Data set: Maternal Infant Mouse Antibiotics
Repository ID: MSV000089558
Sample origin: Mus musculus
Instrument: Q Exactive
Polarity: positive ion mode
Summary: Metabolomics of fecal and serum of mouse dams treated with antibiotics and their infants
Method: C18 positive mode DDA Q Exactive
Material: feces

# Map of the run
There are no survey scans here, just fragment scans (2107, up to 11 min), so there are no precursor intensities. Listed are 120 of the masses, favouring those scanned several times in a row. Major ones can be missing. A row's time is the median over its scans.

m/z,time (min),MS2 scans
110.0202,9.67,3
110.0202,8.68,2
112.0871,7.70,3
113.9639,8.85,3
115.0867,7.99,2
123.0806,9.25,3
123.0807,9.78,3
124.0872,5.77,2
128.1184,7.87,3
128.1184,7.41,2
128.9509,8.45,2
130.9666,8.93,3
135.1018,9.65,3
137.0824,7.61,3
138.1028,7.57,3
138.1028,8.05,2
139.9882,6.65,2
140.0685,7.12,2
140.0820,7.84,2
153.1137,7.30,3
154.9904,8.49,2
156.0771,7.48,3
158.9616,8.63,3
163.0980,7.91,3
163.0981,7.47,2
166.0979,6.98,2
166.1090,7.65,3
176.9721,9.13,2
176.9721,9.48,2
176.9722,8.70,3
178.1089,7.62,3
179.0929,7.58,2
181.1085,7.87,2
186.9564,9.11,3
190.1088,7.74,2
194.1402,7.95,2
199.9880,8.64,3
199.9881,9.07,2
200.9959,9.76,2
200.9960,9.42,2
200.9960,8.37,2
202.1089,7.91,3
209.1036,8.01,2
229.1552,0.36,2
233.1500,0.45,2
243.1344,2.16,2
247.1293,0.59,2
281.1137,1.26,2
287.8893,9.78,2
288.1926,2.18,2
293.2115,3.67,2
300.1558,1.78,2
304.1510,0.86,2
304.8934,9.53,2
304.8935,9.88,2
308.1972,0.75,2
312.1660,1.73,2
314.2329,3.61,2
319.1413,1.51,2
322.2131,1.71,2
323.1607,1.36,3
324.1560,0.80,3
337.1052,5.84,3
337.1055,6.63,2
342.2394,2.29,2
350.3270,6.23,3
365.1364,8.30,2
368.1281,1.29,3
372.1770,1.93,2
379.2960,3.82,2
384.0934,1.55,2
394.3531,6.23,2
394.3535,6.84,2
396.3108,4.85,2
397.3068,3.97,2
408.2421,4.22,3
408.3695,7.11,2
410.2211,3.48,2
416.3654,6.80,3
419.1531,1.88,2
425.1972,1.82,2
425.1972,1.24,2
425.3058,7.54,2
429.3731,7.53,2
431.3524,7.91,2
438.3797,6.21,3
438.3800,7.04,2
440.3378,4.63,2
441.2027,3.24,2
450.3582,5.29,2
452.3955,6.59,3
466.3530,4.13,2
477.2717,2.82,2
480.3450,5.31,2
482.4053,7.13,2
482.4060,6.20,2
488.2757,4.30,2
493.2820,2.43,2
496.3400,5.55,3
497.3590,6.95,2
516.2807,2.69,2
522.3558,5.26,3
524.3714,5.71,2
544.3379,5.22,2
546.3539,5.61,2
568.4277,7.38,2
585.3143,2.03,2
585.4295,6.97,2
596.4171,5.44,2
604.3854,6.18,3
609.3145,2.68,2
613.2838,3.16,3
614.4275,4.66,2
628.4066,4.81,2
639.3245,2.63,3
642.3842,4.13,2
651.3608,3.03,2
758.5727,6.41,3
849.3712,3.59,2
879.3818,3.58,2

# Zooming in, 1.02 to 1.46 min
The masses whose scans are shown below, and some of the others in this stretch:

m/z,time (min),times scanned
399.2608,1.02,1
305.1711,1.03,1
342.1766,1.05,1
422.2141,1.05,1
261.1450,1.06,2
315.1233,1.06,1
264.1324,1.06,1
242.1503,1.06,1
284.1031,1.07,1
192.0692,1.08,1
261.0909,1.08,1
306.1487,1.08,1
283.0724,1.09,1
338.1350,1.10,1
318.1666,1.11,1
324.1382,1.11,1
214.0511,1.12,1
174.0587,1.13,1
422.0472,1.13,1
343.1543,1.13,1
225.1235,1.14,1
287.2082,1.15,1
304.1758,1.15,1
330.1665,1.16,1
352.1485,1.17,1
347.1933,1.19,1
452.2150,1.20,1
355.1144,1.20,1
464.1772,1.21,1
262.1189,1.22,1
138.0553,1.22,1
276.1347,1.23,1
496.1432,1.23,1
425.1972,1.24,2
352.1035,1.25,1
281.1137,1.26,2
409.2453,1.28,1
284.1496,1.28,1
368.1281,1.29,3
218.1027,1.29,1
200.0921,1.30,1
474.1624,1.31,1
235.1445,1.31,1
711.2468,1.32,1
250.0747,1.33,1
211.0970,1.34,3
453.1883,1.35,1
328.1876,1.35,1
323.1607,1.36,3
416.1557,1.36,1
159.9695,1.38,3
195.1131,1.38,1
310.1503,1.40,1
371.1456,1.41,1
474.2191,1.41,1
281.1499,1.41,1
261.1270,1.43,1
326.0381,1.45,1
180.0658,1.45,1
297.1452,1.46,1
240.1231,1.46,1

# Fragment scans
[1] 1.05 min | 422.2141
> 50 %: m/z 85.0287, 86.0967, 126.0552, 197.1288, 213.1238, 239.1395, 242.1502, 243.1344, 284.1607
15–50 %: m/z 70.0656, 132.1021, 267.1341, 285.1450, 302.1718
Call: C17H32N3O9+; most likely C17H31N3O9 as [M+H]+. No structure assigned.
Assigned peaks:
- 302.1718 = C13H24N3O5+
- 285.1450 = C13H21N2O5+
- 284.1607 = C13H22N3O4+
- 243.1344 = C11H19N2O4+
- 242.1502 = C11H20N3O3+
- 239.1395 = C12H19N2O3+
- 213.1238 = C10H17N2O3+
- 197.1288 = C10H17N2O2+
- 132.1021 = C6H14NO2+
- 126.0552 = C6H8NO2+
- 86.0967 = C5H12N+
- 85.0287 = C4H5O2+
- 70.0656 = C4H8N+

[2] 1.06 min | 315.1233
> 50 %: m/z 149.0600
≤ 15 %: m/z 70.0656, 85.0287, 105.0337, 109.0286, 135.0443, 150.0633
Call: Likely Diethylene glycol dibenzoate, O=C(OCCOCCOC(=O)c1ccccc1)c1ccccc1 (C18H18O5, [M+H]+).
Structure candidates for C18H18O5 [M+H]+, most likely first:
- Diethylene glycol dibenzoate, O=C(OCCOCCOC(=O)c1ccccc1)c1ccccc1 (0.83)
- something else (0.17)
Assigned peaks:
- 149.0600 = C9H9O2+ (piece *CCOC(=O)c1ccccc1)
- 109.0286 = C6H5O2+
- 105.0337 = C7H5O+ benzoyl
- 85.0287 = C4H5O2+

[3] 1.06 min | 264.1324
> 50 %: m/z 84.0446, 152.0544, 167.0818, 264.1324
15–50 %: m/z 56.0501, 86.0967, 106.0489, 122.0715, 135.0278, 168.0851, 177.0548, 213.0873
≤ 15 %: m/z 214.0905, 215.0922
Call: C11H19N3NaO3+; most likely C11H19N3O3 as [M+Na]+. No structure assigned. Likely class: Carboxylic acids and derivatives. Another ion of the same compound would help confirm this.
Assigned peaks:
- 264.1324 = precursor
- 167.0818 = C8H11N2O2+ (loss of C3H8NNaO)
- 122.0715 = C6H8N3+
- 86.0967 = C5H12N+
- 84.0446 = C4H6NO+
- 56.0501 = C3H6N+

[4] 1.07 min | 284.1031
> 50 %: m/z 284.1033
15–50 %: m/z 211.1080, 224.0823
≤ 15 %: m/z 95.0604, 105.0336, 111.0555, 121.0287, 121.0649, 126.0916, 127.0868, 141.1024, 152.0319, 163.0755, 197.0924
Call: Losses from the precursor: C2H4O2 to 224.0823. Small ions: 127.0868 C6H11N2O+, 126.0916 C7H12NO+, 121.0649 C8H9O+, 111.0555 C5H7N2O+, 95.0604 C5H7N2+.

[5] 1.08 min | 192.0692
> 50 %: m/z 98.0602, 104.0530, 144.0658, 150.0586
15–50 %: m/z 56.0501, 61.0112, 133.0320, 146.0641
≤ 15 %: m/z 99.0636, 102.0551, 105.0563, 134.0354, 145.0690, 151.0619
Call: [M+H]+, C7H13NO3S, C(CSC)C(NC(C)=O)C(=O)O, N-acetyl-dl-methionine [level 2] The isomer CCCC(=O)NC(CS)C(=O)O fits about as well. Compound class: Organic acids and derivatives / Carboxylic acids and derivatives.
Assigned peaks:
- 150.0586 = C5H12NO2S+ (loss of C2H2O)
- 146.0641 = C6H12NOS+ (loss of CH2O2)
- 144.0658 = C6H10NO3+ (loss of CH4S)
- 133.0320 = C5H9O2S+ (loss of C2H5NO)
- 104.0530 = C4H10NS+ (loss of C3H4O3)
- 102.0551 = C4H8NO2+ (loss of C3H6OS)
- 98.0602 = C5H8NO+ (loss of C2H6O2S)
- 61.0112 = C2H5S+
- 56.0501 = C3H6N+

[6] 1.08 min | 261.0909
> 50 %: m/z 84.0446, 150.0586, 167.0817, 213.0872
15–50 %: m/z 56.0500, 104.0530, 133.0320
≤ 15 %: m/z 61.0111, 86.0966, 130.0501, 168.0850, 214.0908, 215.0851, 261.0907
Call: Putatively PyroGlu-Met (C10H16N2O4S, [M+H]+): CSCCC(NC(=O)C1CCC(=O)N1)C(=O)O. Belongs to Carboxylic acids and derivatives.
Assigned peaks:
- 261.0907 = precursor
- 215.0851 = C9H15N2O2S+ (loss of CH2O2)
- 213.0872 = C9H13N2O4+ (loss of CH4S)
- 167.0817 = C8H11N2O2+ (loss of C2H6O2S)
- 150.0586 = C5H12NO2S+ (piece *NC(CCSC)C(=O)O)
- 133.0320 = C5H9O2S+ (piece *C(CCSC)C(=O)O)
- 130.0501 = C5H8NO3+
- 104.0530 = C4H10NS+
- 86.0966 = C5H12N+
- 84.0446 = C4H6NO+ (piece *C1CCC(=O)N1)

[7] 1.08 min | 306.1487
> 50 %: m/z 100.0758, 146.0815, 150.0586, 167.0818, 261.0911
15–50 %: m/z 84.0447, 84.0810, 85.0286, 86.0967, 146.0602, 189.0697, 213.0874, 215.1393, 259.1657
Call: Tentative composition C12H24N3O4S+.
Assigned peaks:
- 261.0911 = C10H17N2O4S+ (loss of C2H7N)
- 259.1657 = C12H23N2O4+ (loss of HNS)
- 215.1393 = C10H19N2O3+ (loss of C2H5NOS)
- 213.0874 = C9H13N2O4+
- 189.0697 = C7H13N2O2S+
- 167.0818 = C8H11N2O2+
- 150.0586 = C5H12NO2S+
- 146.0815 = C6H12NO3+
- 146.0602 = C9H8NO+
- 100.0758 = C5H10NO+
- 86.0967 = C5H12N+
- 85.0286 = C4H5O2+
- 84.0810 = C5H10N+
- 84.0447 = C4H6NO+

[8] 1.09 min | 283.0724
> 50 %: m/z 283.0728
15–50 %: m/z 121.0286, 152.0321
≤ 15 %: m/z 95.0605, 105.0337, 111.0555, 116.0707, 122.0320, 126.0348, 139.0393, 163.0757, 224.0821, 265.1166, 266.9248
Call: Comes out with scan 6, and together they fit one molecule, C10H16N2O4S, as [M+H]+ there and [M+Na]+ here. Likely PyroGlu-Met, CSCCC(NC(=O)C1CCC(=O)N1)C(=O)O or a close isomer (C10H16N2O4S, [M+Na]+). Likely class: Carboxylic acids and derivatives. Another ion of the same compound would help confirm this.
Assigned peaks:
- 283.0728 = precursor
- 152.0321 = C5H7NNaO3+
- 139.0393 = C7H7O3+
- 121.0286 = C7H5O2+
- 116.0707 = C5H10NO2+
- 111.0555 = C5H7N2O+
- 105.0337 = C7H5O+
- 95.0605 = C5H7N2+

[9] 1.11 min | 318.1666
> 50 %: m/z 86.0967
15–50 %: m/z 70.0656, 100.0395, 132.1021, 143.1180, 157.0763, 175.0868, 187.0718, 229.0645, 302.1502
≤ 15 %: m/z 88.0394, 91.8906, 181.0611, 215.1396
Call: Tentative composition C13H24N3O6+.
Structure candidates for C13H23N3O6 [M+H]+, most likely first:
- Asp-Ala-Ile, CCC(C)C(NC(=O)C(C)NC(=O)C(N)CC(=O)O)C(=O)O (0.11)
- Ala-Asp-Ile, CCC(C)C(NC(=O)C(CC(=O)O)NC(=O)C(C)N)C(=O)O (0.07)
- Ala-Asp-Leu, CC(C)CC(NC(=O)C(CC(=O)O)NC(=O)C(C)N)C(=O)O (0.06)
- Gly-Glu-Ile, CCC(C)C(NC(=O)C(CCC(=O)O)NC(=O)CN)C(=O)O (0.05)
- Gly-Glu-Leu, CC(C)CC(NC(=O)C(CCC(=O)O)NC(=O)CN)C(=O)O (0.05)
- something else (0.66)
Assigned peaks:
- 215.1396 = C10H19N2O3+
- 187.0718 = C7H11N2O4+
- 175.0868 = C10H11N2O+
- 157.0763 = C10H9N2+
- 143.1180 = C7H15N2O+
- 132.1021 = C6H14NO2+
- 100.0395 = C4H6NO2+
- 88.0394 = C3H6NO2+
- 86.0967 = C5H12N+
- 70.0656 = C4H8N+

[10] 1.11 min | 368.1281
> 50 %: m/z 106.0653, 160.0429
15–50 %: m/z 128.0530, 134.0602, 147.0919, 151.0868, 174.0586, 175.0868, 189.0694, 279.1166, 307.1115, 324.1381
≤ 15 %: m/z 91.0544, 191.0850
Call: C16H22N3O5S+; most likely C16H21N3O5S as [M+H]+. No structure assigned. Likely class: Carboxylic acids and derivatives.
Structure candidates for C16H21N3O5S [M+H]+, most likely first:
- CC1(C)SC(C(NC(=O)C(N)c2ccccc2)C(=O)O)NC1C(=O)O (0.48)
- something else (0.52)
Assigned peaks:
- 324.1381 = C15H22N3O3S+ (loss of CO2)
- 307.1115 = C15H19N2O3S+ (loss of CH3NO2)
- 279.1166 = C14H19N2O2S+ (loss of C2H3NO3)
- 175.0868 = C10H11N2O+
- 174.0586 = C7H12NO2S+
- 160.0429 = C6H10NO2S+
- 151.0868 = C8H11N2O+
- 147.0919 = C9H11N2+
- 134.0602 = C8H8NO+
- 128.0530 = C6H10NS+
- 106.0653 = C7H8N+
- 91.0544 = C7H7+

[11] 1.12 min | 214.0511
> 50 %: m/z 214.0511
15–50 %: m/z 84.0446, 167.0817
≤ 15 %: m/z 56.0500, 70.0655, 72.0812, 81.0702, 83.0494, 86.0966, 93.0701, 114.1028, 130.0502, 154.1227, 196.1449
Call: Comes out with scan 5, and together they fit one molecule, C7H13NO3S, as [M+H]+ there and [M+Na]+ here. That would make the ion C7H13NNaO3S+.
Assigned peaks:
- 214.0511 = precursor
- 130.0502 = C5H8NO3+ (loss of C2H5NaS)
- 93.0701 = C7H9+
- 86.0966 = C5H12N+
- 84.0446 = C4H6NO+
- 83.0494 = C5H7O+
- 81.0702 = C6H9+
- 72.0812 = C4H10N+
- 70.0655 = C4H8N+
- 56.0500 = C3H6N+

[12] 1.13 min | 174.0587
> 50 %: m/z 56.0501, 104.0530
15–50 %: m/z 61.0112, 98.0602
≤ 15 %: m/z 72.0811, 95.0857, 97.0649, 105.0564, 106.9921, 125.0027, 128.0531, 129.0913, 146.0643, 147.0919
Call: Elutes with scan 5, and together they fit one molecule, C7H13NO3S, as [M+H]+ there and [M+H-H2O]+ here. That would make the ion C7H12NO2S+.
Assigned peaks:
- 146.0643 = C6H12NOS+ (loss of CO)
- 104.0530 = C4H10NS+ (loss of C3H2O2)
- 98.0602 = C5H8NO+ (loss of C2H4OS)
- 97.0649 = C6H9O+ (loss of CH3NOS)
- 95.0857 = C7H11+ (loss of HNO2S)
- 61.0112 = C2H5S+
- 56.0501 = C3H6N+

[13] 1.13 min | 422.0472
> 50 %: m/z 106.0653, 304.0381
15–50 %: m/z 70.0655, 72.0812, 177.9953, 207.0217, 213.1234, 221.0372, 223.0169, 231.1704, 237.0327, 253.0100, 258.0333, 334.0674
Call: Small ions: 106.0653 C7H8N+, 72.0812 C4H10N+, 70.0655 C4H8N+. Commonly read as 70.0655 (proline immonium), though other structures fit.

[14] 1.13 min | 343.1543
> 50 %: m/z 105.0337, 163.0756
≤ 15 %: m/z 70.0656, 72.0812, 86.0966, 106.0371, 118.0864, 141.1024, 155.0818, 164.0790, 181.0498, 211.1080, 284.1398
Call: Tentatively Di(propylene glycol) dibenzoate, CC(COCC(C)OC(=O)c1ccccc1)OC(=O)c1ccccc1 or a related isomer (C20H22O5, [M+H]+). A better scan would help confirm this.
Structure candidates for C20H22O5 [M+H]+, most likely first:
- Di(propylene glycol) dibenzoate, CC(COCC(C)OC(=O)c1ccccc1)OC(=O)c1ccccc1 (0.39)
- 2-(2-benzoyloxypropoxy)propyl benzoate, CC(COC(=O)c1ccccc1)OCC(C)OC(=O)c1ccccc1 (0.22)
- 3-(3-benzoyloxypropoxy)propyl benzoate, O=C(OCCCOCCCOC(=O)c1ccccc1)c1ccccc1 (0.10)
- 3-(2-benzoyloxypropoxy)propyl benzoate, CC(COCCCOC(=O)c1ccccc1)OC(=O)c1ccccc1 (0.03)
- something else (0.26)
Assigned peaks:
- 181.0498 = C9H9O4+
- 163.0756 = C10H11O2+
- 105.0337 = C7H5O+

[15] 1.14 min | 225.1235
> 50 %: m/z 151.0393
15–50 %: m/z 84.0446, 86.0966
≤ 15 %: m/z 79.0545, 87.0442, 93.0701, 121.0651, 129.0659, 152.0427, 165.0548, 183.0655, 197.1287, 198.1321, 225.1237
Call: Tentative composition C11H17N2O3+. Another ion of the same compound would help confirm this.
Assigned peaks:
- 225.1237 = precursor
- 197.1287 = C10H17N2O2+ (loss of CO)
- 165.0548 = C9H9O3+ (loss of C2H8N2)
- 151.0393 = C8H7O3+ (loss of C3H10N2)
- 129.0659 = C5H9N2O2+ (loss of C6H8O)
- 121.0651 = C8H9O+
- 93.0701 = C7H9+
- 86.0966 = C5H12N+
- 84.0446 = C4H6NO+

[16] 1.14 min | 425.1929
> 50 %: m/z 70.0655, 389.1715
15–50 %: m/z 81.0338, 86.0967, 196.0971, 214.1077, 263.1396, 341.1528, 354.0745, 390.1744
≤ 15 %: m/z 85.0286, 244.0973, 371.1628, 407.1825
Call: Tentative composition C20H29N2O8+.
Assigned peaks:
- 407.1825 = C20H27N2O7+ (loss of H2O)
- 389.1715 = C20H25N2O6+ (loss of 2 H2O)
- 263.1396 = C14H19N2O3+
- 244.0973 = C14H14NO3+
- 214.1077 = C10H16NO4+
- 196.0971 = C10H14NO3+
- 86.0967 = C5H12N+
- 85.0286 = C4H5O2+
- 81.0338 = C5H5O+
- 70.0655 = C4H8N+

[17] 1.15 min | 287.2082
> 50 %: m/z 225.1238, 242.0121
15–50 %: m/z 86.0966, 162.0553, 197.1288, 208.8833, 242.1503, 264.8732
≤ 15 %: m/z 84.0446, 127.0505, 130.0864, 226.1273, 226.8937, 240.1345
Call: Losses from the precursor: C2H7N to 242.1503. Small ions: 130.0864 C6H12NO2+, 127.0505 C5H7N2O2+, 86.0966 C5H12N+, 84.0446 C4H6NO+. Commonly read as 86.0966 (leucine or isoleucine immonium), though other structures fit.

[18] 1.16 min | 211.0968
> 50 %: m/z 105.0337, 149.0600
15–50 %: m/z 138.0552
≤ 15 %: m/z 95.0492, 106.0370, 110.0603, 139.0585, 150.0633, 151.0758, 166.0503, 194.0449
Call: C11H15O4+; most likely C11H14O4 as [M+H]+. No structure assigned. A better scan would help confirm this.
Structure candidates for C11H14O4 [M+H]+, most likely first:
- 2-(2-Hydroxyethoxy)ethyl benzoate, O=C(OCCOCCO)c1ccccc1 (0.40)
- something else (0.60)
Assigned peaks:
- 149.0600 = C9H9O2+ (loss of C2H6O2)
- 105.0337 = C7H5O+

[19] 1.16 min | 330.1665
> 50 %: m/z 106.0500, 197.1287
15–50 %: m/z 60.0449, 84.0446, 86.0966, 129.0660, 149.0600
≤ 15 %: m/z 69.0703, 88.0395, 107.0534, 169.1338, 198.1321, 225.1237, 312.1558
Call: C14H24N3O6+; most likely C14H23N3O6 as [M+H]+. No structure assigned.
Structure candidates, most likely first:
- CC(C)CC(NC(=O)C1CCC(=O)N1)C(=O)NC(CO)C(=O)O as [M+H]+ (in silico) (0.09)
- Glu-Leu-Ser, CC(C)CC(NC(=O)C(N)CCC(=O)O)C(=O)NC(CO)C(=O)O as [M+H-H2O]+ (0.06)
- something else (0.85)
Assigned peaks:
- 225.1237 = C11H17N2O3+
- 197.1287 = C10H17N2O2+
- 149.0600 = C9H9O2+
- 129.0660 = C5H9N2O2+
- 106.0500 = C3H8NO3+
- 88.0395 = C3H6NO2+
- 86.0966 = C5H12N+
- 84.0446 = C4H6NO+
- 60.0449 = C2H6NO+

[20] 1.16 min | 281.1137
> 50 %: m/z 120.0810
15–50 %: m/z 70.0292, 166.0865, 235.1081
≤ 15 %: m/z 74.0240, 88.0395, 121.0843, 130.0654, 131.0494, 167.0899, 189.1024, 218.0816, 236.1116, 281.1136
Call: Tentatively beta-aspartyl-phenylalanine, NC(CC(=O)NC(Cc1ccccc1)C(=O)O)C(=O)O (C13H16N2O5, [M+H]+).
Structure candidates for C13H16N2O5 [M+H]+, most likely first:
- beta-aspartyl-phenylalanine, NC(CC(=O)NC(Cc1ccccc1)C(=O)O)C(=O)O (0.62)
- Asp-Phe, NC(CC(=O)O)C(=O)NC(Cc1ccccc1)C(=O)O (0.05)
- something else (0.33)
Assigned peaks:
- 281.1136 = precursor
- 235.1081 = C12H15N2O3+ (loss of CH2O2)
- 189.1024 = C11H13N2O+ (loss of C2H4O4)
- 166.0865 = C9H12NO2+
- 120.0810 = C8H10N+
- 74.0240 = C2H4NO2+
- 70.0292 = C3H4NO+

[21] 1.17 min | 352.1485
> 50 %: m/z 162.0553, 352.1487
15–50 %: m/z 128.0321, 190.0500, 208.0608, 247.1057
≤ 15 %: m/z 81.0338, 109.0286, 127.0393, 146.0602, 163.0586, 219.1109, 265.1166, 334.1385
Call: Comes out with scan 19, and the two masses fit one molecule, C14H23N3O6, as [M+H]+ there and [M+Na]+ here. The ion is then C14H23N3NaO6+.
Assigned peaks:
- 352.1487 = precursor
- 334.1385 = C14H21N3NaO5+ (loss of H2O)
- 265.1166 = C11H18N2NaO4+ (loss of C3H5NO2)
- 247.1057 = C11H16N2NaO3+
- 219.1109 = C10H16N2NaO2+
- 208.0608 = C10H10NO4+
- 190.0500 = C10H8NO3+
- 162.0553 = C9H8NO2+
- 146.0602 = C9H8NO+
- 128.0321 = C3H7NNaO3+
- 127.0393 = C6H7O3+
- 109.0286 = C6H5O2+
- 81.0338 = C5H5O+

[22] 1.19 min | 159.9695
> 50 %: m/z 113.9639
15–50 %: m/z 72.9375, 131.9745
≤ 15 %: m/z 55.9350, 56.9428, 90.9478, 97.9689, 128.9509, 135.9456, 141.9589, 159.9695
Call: Likely inorganic or metal-containing ion.

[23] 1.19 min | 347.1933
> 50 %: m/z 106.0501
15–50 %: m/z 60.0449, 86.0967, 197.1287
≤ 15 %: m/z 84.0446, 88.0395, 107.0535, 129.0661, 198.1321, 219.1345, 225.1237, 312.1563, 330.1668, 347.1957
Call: Elutes with scan 19, and the two masses fit one molecule, C14H23N3O6, as [M+H]+ there and [M+NH4]+ here. That would make the ion C14H27N4O6+.
Structure candidates, most likely first:
- Gln-Ile-Ser, CCC(C)C(NC(=O)C(N)CCC(N)=O)C(=O)NC(CO)C(=O)O as [M+H]+ (0.05)
- Gln-Leu-Ser, CC(C)CC(NC(=O)C(N)CCC(N)=O)C(=O)NC(CO)C(=O)O as [M+H]+ (0.05)
- CC(C)CC(NC(=O)C1CCC(=O)N1)C(=O)NC(CO)C(=O)O as [M+NH4]+ (in silico) (0.04)
- something else (0.86)
Assigned peaks:
- 347.1957 = precursor
- 225.1237 = C11H17N2O3+
- 197.1287 = C10H17N2O2+
- 129.0661 = C5H9N2O2+
- 106.0501 = C3H8NO3+
- 88.0395 = C3H6NO2+
- 86.0967 = C5H12N+
- 84.0446 = C4H6NO+
- 60.0449 = C2H6NO+

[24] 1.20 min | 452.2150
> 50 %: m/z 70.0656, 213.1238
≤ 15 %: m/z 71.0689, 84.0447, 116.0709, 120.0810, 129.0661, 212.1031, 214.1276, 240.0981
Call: Composition C20H30N5O7+; not identified further. Likely class: Polypeptides.
Assigned peaks:
- 213.1238 = C10H17N2O3+
- 129.0661 = C5H9N2O2+
- 120.0810 = C8H10N+
- 116.0709 = C5H10NO2+
- 84.0447 = C4H6NO+
- 70.0656 = C4H8N+

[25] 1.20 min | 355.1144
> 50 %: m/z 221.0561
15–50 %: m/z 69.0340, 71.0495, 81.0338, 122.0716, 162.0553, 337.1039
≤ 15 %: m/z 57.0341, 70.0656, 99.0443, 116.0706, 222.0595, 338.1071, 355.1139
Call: Formula only (level 4): C15H18N2O8, [M+H]+.
Assigned peaks:
- 355.1139 = precursor
- 337.1039 = C15H17N2O7+ (loss of H2O)
- 221.0561 = C10H9N2O4+
- 162.0553 = C9H8NO2+
- 116.0706 = C5H10NO2+
- 99.0443 = C5H7O2+
- 81.0338 = C5H5O+
- 71.0495 = C4H7O+
- 70.0656 = C4H8N+
- 69.0340 = C4H5O+
- 57.0341 = C3H5O+

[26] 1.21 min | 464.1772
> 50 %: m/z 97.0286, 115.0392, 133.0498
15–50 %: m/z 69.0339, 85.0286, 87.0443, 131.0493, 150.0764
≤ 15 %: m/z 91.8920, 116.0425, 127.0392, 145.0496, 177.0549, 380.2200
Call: Composition C19H30NO12+; not identified further. Likely class: Organooxygen compounds.
Assigned peaks:
- 177.0549 = C10H9O3+
- 150.0764 = C5H12NO4+
- 145.0496 = C6H9O4+
- 133.0498 = C5H9O4+
- 131.0493 = C9H7O+
- 127.0392 = C6H7O3+
- 115.0392 = C5H7O3+
- 97.0286 = C5H5O2+
- 87.0443 = C4H7O2+
- 85.0286 = C4H5O2+
- 69.0339 = C4H5O+

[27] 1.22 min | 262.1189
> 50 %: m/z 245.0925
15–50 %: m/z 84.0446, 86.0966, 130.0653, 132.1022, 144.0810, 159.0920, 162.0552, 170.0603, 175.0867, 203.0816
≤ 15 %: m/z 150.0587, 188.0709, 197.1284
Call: Tentatively Trp-gly, NC(Cc1c[nH]c2ccccc12)C(=O)NCC(=O)O or a related isomer (C13H15N3O3, [M+H]+).
Structure candidates for C13H15N3O3 [M+H]+, most likely first:
- Trp-gly, NC(Cc1c[nH]c2ccccc12)C(=O)NCC(=O)O (0.21)
- something else (0.79)
Assigned peaks:
- 245.0925 = C13H13N2O3+ (loss of NH3)
- 203.0816 = C11H11N2O2+ (loss of C2H5NO)
- 188.0709 = C11H10NO2+ (loss of C2H6N2O)
- 175.0867 = C10H11N2O+ (loss of C3H5NO2)
- 170.0603 = C11H8NO+ (loss of C2H8N2O2)
- 162.0552 = C9H8NO2+
- 159.0920 = C10H11N2+
- 144.0810 = C10H10N+
- 130.0653 = C9H8N+
- 86.0966 = C5H12N+
- 84.0446 = C4H6NO+

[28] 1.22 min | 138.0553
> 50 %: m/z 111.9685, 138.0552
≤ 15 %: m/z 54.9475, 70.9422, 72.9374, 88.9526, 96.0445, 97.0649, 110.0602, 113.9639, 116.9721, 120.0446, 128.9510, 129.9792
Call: Composition C7H8NO2+; not identified further.

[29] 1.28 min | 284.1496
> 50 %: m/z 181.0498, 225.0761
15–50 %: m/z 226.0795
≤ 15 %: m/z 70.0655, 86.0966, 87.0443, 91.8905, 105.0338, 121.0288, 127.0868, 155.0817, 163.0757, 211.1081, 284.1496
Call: C14H22NO5+; most likely C14H22NO5 as [M]+. No structure assigned. Likely class: Benzene and substituted derivatives.
Structure candidates for C14H22NO5 [M]+, most likely first:
- COc1cc(C(=O)OCC[N+](C)(C)C)cc(OC)c1O (in silico) (0.15)
- something else (0.85)
Assigned peaks:
- 284.1496 = precursor
- 225.0761 = C11H13O5+ (loss of C3H9N)
- 181.0498 = C9H9O4+
- 163.0757 = C10H11O2+
- 105.0338 = C7H5O+
- 86.0966 = C5H12N+
- 70.0655 = C4H8N+

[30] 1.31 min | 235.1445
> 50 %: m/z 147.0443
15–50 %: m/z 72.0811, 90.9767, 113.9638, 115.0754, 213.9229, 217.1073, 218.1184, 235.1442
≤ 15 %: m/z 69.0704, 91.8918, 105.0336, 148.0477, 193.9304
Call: C13H19N2O2+; most likely C13H18N2O2 as [M+H]+. No structure assigned.
Structure candidates for C13H18N2O2 [M+H]+, most likely first:
- Coumaroyl putrescin, NCCCCNC(=O)C=Cc1ccc(O)cc1 (0.08)
- N-(4-aminobutyl)-3-(3-hydroxyphenyl)prop-2-enamide, NCCCCNC(=O)C=Cc1cccc(O)c1 (0.06)
- something else (0.86)
Assigned peaks:
- 235.1442 = precursor
- 218.1184 = C13H16NO2+ (loss of NH3)
- 147.0443 = C9H7O2+ (loss of C4H12N2)
- 115.0754 = C6H11O2+
- 105.0336 = C7H5O+
- 72.0811 = C4H10N+
- 69.0704 = C5H9+

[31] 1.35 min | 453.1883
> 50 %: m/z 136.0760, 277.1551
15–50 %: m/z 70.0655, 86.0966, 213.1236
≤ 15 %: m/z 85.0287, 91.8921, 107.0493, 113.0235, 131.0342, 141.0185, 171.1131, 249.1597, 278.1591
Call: C21H29N2O9+; most likely C21H28N2O9 as [M+H]+. No structure assigned. Likely class: Organooxygen compounds.
Structure candidates for C21H28N2O9 [M+H]+, most likely first:
- CC(C)CC1NC(=O)C(Cc2ccc(OC3OC(C(=O)O)C(O)C(O)C3O)cc2)NC1=O (in silico) (0.16)
- CCC(C)C1NC(=O)C(Cc2ccc(OC3OC(C(=O)O)C(O)C(O)C3O)cc2)NC1=O (in silico) (0.05)
- something else (0.79)
Assigned peaks:
- 277.1551 = C15H21N2O3+
- 249.1597 = C14H21N2O2+
- 213.1236 = C10H17N2O3+
- 171.1131 = C8H15N2O2+
- 141.0185 = C6H5O4+
- 136.0760 = C8H10NO+
- 131.0342 = C5H7O4+
- 113.0235 = C5H5O3+
- 107.0493 = C7H7O+
- 86.0966 = C5H12N+
- 85.0287 = C4H5O2+
- 70.0655 = C4H8N+

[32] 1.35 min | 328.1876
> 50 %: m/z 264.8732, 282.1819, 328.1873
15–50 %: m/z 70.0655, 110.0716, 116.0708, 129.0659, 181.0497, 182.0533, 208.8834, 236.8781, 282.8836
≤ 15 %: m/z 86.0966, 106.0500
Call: Tentative composition C15H26N3O5+. The call may need more than this one scan.
Assigned peaks:
- 328.1873 = precursor
- 282.1819 = C14H24N3O3+ (loss of CH2O2)
- 181.0497 = C9H9O4+
- 129.0659 = C5H9N2O2+
- 116.0708 = C5H10NO2+
- 110.0716 = C5H8N3+
- 106.0500 = C3H8NO3+
- 86.0966 = C5H12N+
- 70.0655 = C4H8N+

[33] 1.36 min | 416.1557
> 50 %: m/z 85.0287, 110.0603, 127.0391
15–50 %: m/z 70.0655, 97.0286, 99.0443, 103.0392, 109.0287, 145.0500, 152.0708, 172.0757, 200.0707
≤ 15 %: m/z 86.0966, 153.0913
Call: Composition C18H26NO10+; not identified further. Likely class: Saccharolipids.
Assigned peaks:
- 200.0707 = C12H10NO2+
- 172.0757 = C11H10NO+
- 153.0913 = C9H13O2+
- 152.0708 = C8H10NO2+
- 145.0500 = C6H9O4+
- 127.0391 = C6H7O3+
- 110.0603 = C6H8NO+
- 109.0287 = C6H5O2+
- 103.0392 = C4H7O3+
- 99.0443 = C5H7O2+
- 97.0286 = C5H5O2+
- 86.0966 = C5H12N+
- 85.0287 = C4H5O2+
- 70.0655 = C4H8N+

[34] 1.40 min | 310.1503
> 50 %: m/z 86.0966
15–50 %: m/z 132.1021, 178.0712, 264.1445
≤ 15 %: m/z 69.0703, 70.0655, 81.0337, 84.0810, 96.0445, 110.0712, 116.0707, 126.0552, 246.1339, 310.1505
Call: C12H24NO8+; most likely C12H23NO8 as [M+H]+. No structure assigned. Likely class: Carboxylic acids and derivatives.
Structure candidates for C12H23NO8 [M+H]+, most likely first:
- CCC(C)C(NC(=O)C(O)C(O)C(O)C(O)CO)C(=O)O (in silico) (0.16)
- CC(C)CC(NC(=O)C(O)C(O)C(O)C(O)CO)C(=O)O (0.12)
- something else (0.72)
Assigned peaks:
- 310.1505 = precursor
- 264.1445 = C11H22NO6+ (loss of CH2O2)
- 246.1339 = C11H20NO5+ (loss of CH2O2 + H2O)
- 178.0712 = C6H12NO5+
- 132.1021 = C6H14NO2+
- 126.0552 = C6H8NO2+
- 116.0707 = C5H10NO2+
- 96.0445 = C5H6NO+
- 86.0966 = C5H12N+
- 84.0810 = C5H10N+
- 81.0337 = C5H5O+
- 70.0655 = C4H8N+
- 69.0703 = C5H9+

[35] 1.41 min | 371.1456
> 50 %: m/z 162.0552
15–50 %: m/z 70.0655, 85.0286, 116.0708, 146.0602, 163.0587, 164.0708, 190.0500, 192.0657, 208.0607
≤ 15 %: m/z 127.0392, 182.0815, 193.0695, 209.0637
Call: C16H23N2O8+; most likely C16H19NO8 as [M+NH4]+. No structure assigned.
Assigned peaks:
- 208.0607 = C10H10NO4+
- 192.0657 = C10H10NO3+
- 190.0500 = C10H8NO3+
- 182.0815 = C9H12NO3+
- 164.0708 = C9H10NO2+
- 162.0552 = C9H8NO2+
- 146.0602 = C9H8NO+
- 127.0392 = C6H7O3+
- 116.0708 = C5H10NO2+
- 85.0286 = C4H5O2+
- 70.0655 = C4H8N+

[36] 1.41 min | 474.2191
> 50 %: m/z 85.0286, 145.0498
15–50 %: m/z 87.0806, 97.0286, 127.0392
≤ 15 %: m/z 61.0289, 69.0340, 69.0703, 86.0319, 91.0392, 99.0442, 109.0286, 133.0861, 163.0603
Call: C18H36NO13+; most likely C18H32O13 as [M+NH4]+. No structure assigned. Likely class: Fatty Acyls.
Assigned peaks:
- 163.0603 = C6H11O5+
- 145.0498 = C6H9O4+
- 127.0392 = C6H7O3+
- 109.0286 = C6H5O2+
- 99.0442 = C5H7O2+
- 97.0286 = C5H5O2+
- 91.0392 = C3H7O3+
- 87.0806 = C5H11O+
- 85.0286 = C4H5O2+
- 69.0703 = C5H9+
- 69.0340 = C4H5O+
- 61.0289 = C2H5O2+

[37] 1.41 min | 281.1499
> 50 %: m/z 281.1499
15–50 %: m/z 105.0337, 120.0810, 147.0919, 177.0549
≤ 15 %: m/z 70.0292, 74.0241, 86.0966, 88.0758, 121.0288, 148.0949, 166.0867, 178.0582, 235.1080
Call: C14H21N2O4+; most likely C14H20N2O4 as [M+H]+. No structure assigned.
Assigned peaks:
- 281.1499 = precursor
- 235.1080 = C12H15N2O3+ (loss of C2H6O)
- 177.0549 = C10H9O3+
- 166.0867 = C9H12NO2+
- 147.0919 = C9H11N2+
- 121.0288 = C7H5O2+
- 120.0810 = C8H10N+
- 105.0337 = C7H5O+
- 88.0758 = C4H10NO+
- 86.0966 = C5H12N+
- 74.0241 = C2H4NO2+
- 70.0292 = C3H4NO+

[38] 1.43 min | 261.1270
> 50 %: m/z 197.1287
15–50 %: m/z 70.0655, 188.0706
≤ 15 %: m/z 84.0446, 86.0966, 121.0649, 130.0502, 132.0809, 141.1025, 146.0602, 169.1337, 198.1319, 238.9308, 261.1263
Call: C11H21N2O3S+; most likely C11H20N2O3S as [M+H]+. No structure assigned. Likely class: Carboxylic acids and derivatives.
Assigned peaks:
- 261.1263 = precursor
- 197.1287 = C10H17N2O2+ (loss of CH4OS)
- 169.1337 = C9H17N2O+ (loss of C2H4O2S)
- 146.0602 = C9H8NO+
- 132.0809 = C9H10N+
- 121.0649 = C8H9O+
- 86.0966 = C5H12N+
- 84.0446 = C4H6NO+
- 70.0655 = C4H8N+

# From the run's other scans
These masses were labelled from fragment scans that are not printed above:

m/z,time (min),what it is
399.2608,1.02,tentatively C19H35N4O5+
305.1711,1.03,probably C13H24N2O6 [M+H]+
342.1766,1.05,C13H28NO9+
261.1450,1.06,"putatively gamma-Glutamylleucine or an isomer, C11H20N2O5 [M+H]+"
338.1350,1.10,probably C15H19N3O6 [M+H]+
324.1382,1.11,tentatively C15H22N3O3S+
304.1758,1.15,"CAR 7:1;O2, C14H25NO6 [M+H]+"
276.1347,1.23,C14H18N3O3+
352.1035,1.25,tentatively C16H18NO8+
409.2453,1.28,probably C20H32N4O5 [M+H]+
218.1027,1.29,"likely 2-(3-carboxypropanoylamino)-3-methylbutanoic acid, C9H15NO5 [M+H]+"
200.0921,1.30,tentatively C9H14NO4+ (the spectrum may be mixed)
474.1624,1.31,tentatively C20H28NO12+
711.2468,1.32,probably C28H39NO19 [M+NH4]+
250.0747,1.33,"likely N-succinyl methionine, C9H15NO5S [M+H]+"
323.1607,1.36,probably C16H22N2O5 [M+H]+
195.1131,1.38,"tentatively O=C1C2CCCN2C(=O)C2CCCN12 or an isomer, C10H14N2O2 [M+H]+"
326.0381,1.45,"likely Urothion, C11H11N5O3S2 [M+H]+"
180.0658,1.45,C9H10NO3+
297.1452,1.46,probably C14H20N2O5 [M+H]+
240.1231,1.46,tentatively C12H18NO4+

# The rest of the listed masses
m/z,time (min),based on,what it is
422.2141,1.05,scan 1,probably C17H31N3O9 [M+H]+
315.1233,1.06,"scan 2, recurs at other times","likely Diethylene glycol dibenzoate, C18H18O5 [M+H]+, usually a lab contaminant (perhaps background, or a peak's tail)"
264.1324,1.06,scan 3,probably C11H19N3O3 [M+Na]+
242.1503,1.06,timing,probably [M+H]+ of the molecule that gives 264.1324 (C11H19N3O3)
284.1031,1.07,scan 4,not assigned
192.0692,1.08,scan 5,"putatively N-acetyl-dl-methionine or an isomer, C7H13NO3S [M+H]+"
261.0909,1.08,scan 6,"putatively PyroGlu-Met, C10H16N2O4S [M+H]+"
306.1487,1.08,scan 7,tentatively C12H24N3O4S+
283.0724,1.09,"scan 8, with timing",probably [M+Na]+ of the molecule that gives 261.0909 (putatively PyroGlu-Met)
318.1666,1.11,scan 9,tentatively C13H24N3O6+
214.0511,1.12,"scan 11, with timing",probably [M+Na]+ of the molecule that gives 192.0692 (putatively N-acetyl-dl-methionine or an isomer)
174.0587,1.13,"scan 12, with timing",probably [M+H-H2O]+ of the molecule that gives 192.0692 (putatively N-acetyl-dl-methionine or an isomer)
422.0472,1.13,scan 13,not assigned
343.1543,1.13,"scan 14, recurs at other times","tentatively Di(propylene glycol) dibenzoate or an isomer, C20H22O5 [M+H]+, usually a lab contaminant (perhaps background, or a peak's tail)"
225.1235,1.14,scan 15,tentatively C11H17N2O3+
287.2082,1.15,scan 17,not assigned
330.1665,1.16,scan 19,probably C14H23N3O6 [M+H]+
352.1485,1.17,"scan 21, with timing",probably [M+Na]+ of the molecule that gives 330.1665 (C14H23N3O6)
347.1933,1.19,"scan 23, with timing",probably [M+NH4]+ of the molecule that gives 330.1665 (C14H23N3O6)
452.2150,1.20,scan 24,C20H30N5O7+
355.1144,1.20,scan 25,probably C15H18N2O8 [M+H]+
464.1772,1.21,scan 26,C19H30NO12+
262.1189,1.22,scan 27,"tentatively Trp-gly or an isomer, C13H15N3O3 [M+H]+"
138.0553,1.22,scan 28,probably C7H8NO2+
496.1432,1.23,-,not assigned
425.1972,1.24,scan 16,tentatively C20H29N2O8+
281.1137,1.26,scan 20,"tentatively beta-aspartyl-phenylalanine, C13H16N2O5 [M+H]+"
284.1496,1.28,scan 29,probably C14H22NO5 [M]+
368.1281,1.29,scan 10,probably C16H21N3O5S [M+H]+
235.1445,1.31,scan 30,probably C13H18N2O2 [M+H]+
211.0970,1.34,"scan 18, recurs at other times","probably C11H14O4 [M+H]+ (perhaps background, or a peak's tail)"
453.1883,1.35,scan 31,probably C21H28N2O9 [M+H]+
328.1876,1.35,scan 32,tentatively C15H26N3O5+
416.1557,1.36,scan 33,C18H26NO10+
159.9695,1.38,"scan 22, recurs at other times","probably an inorganic or metal-containing ion (perhaps background, or a peak's tail)"
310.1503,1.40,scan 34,probably C12H23NO8 [M+H]+
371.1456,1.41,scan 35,probably C16H19NO8 [M+NH4]+
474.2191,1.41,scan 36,probably C18H32O13 [M+NH4]+
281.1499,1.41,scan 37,probably C14H20N2O4 [M+H]+
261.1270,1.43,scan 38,probably C11H20N2O3S [M+H]+

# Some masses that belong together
- At 1.06 min, 2 masses probably come from one molecule, C11H19N3O3: 264.1324 [M+Na]+ and 242.1503 [M+H]+.
- At 1.08 min, 3 masses probably come from one molecule, putatively N-acetyl-dl-methionine or an isomer (C7H13NO3S): 192.0692 [M+H]+, 214.0511 [M+Na]+ and 174.0587 [M+H-H2O]+.
- At 1.08 min, 2 masses probably come from one molecule, putatively PyroGlu-Met (C10H16N2O4S): 261.0909 [M+H]+ and 283.0724 [M+Na]+.
- At 1.16 min, 3 masses probably come from one molecule, C14H23N3O6: 330.1665 [M+H]+, 352.1485 [M+Na]+ and 347.1933 [M+NH4]+.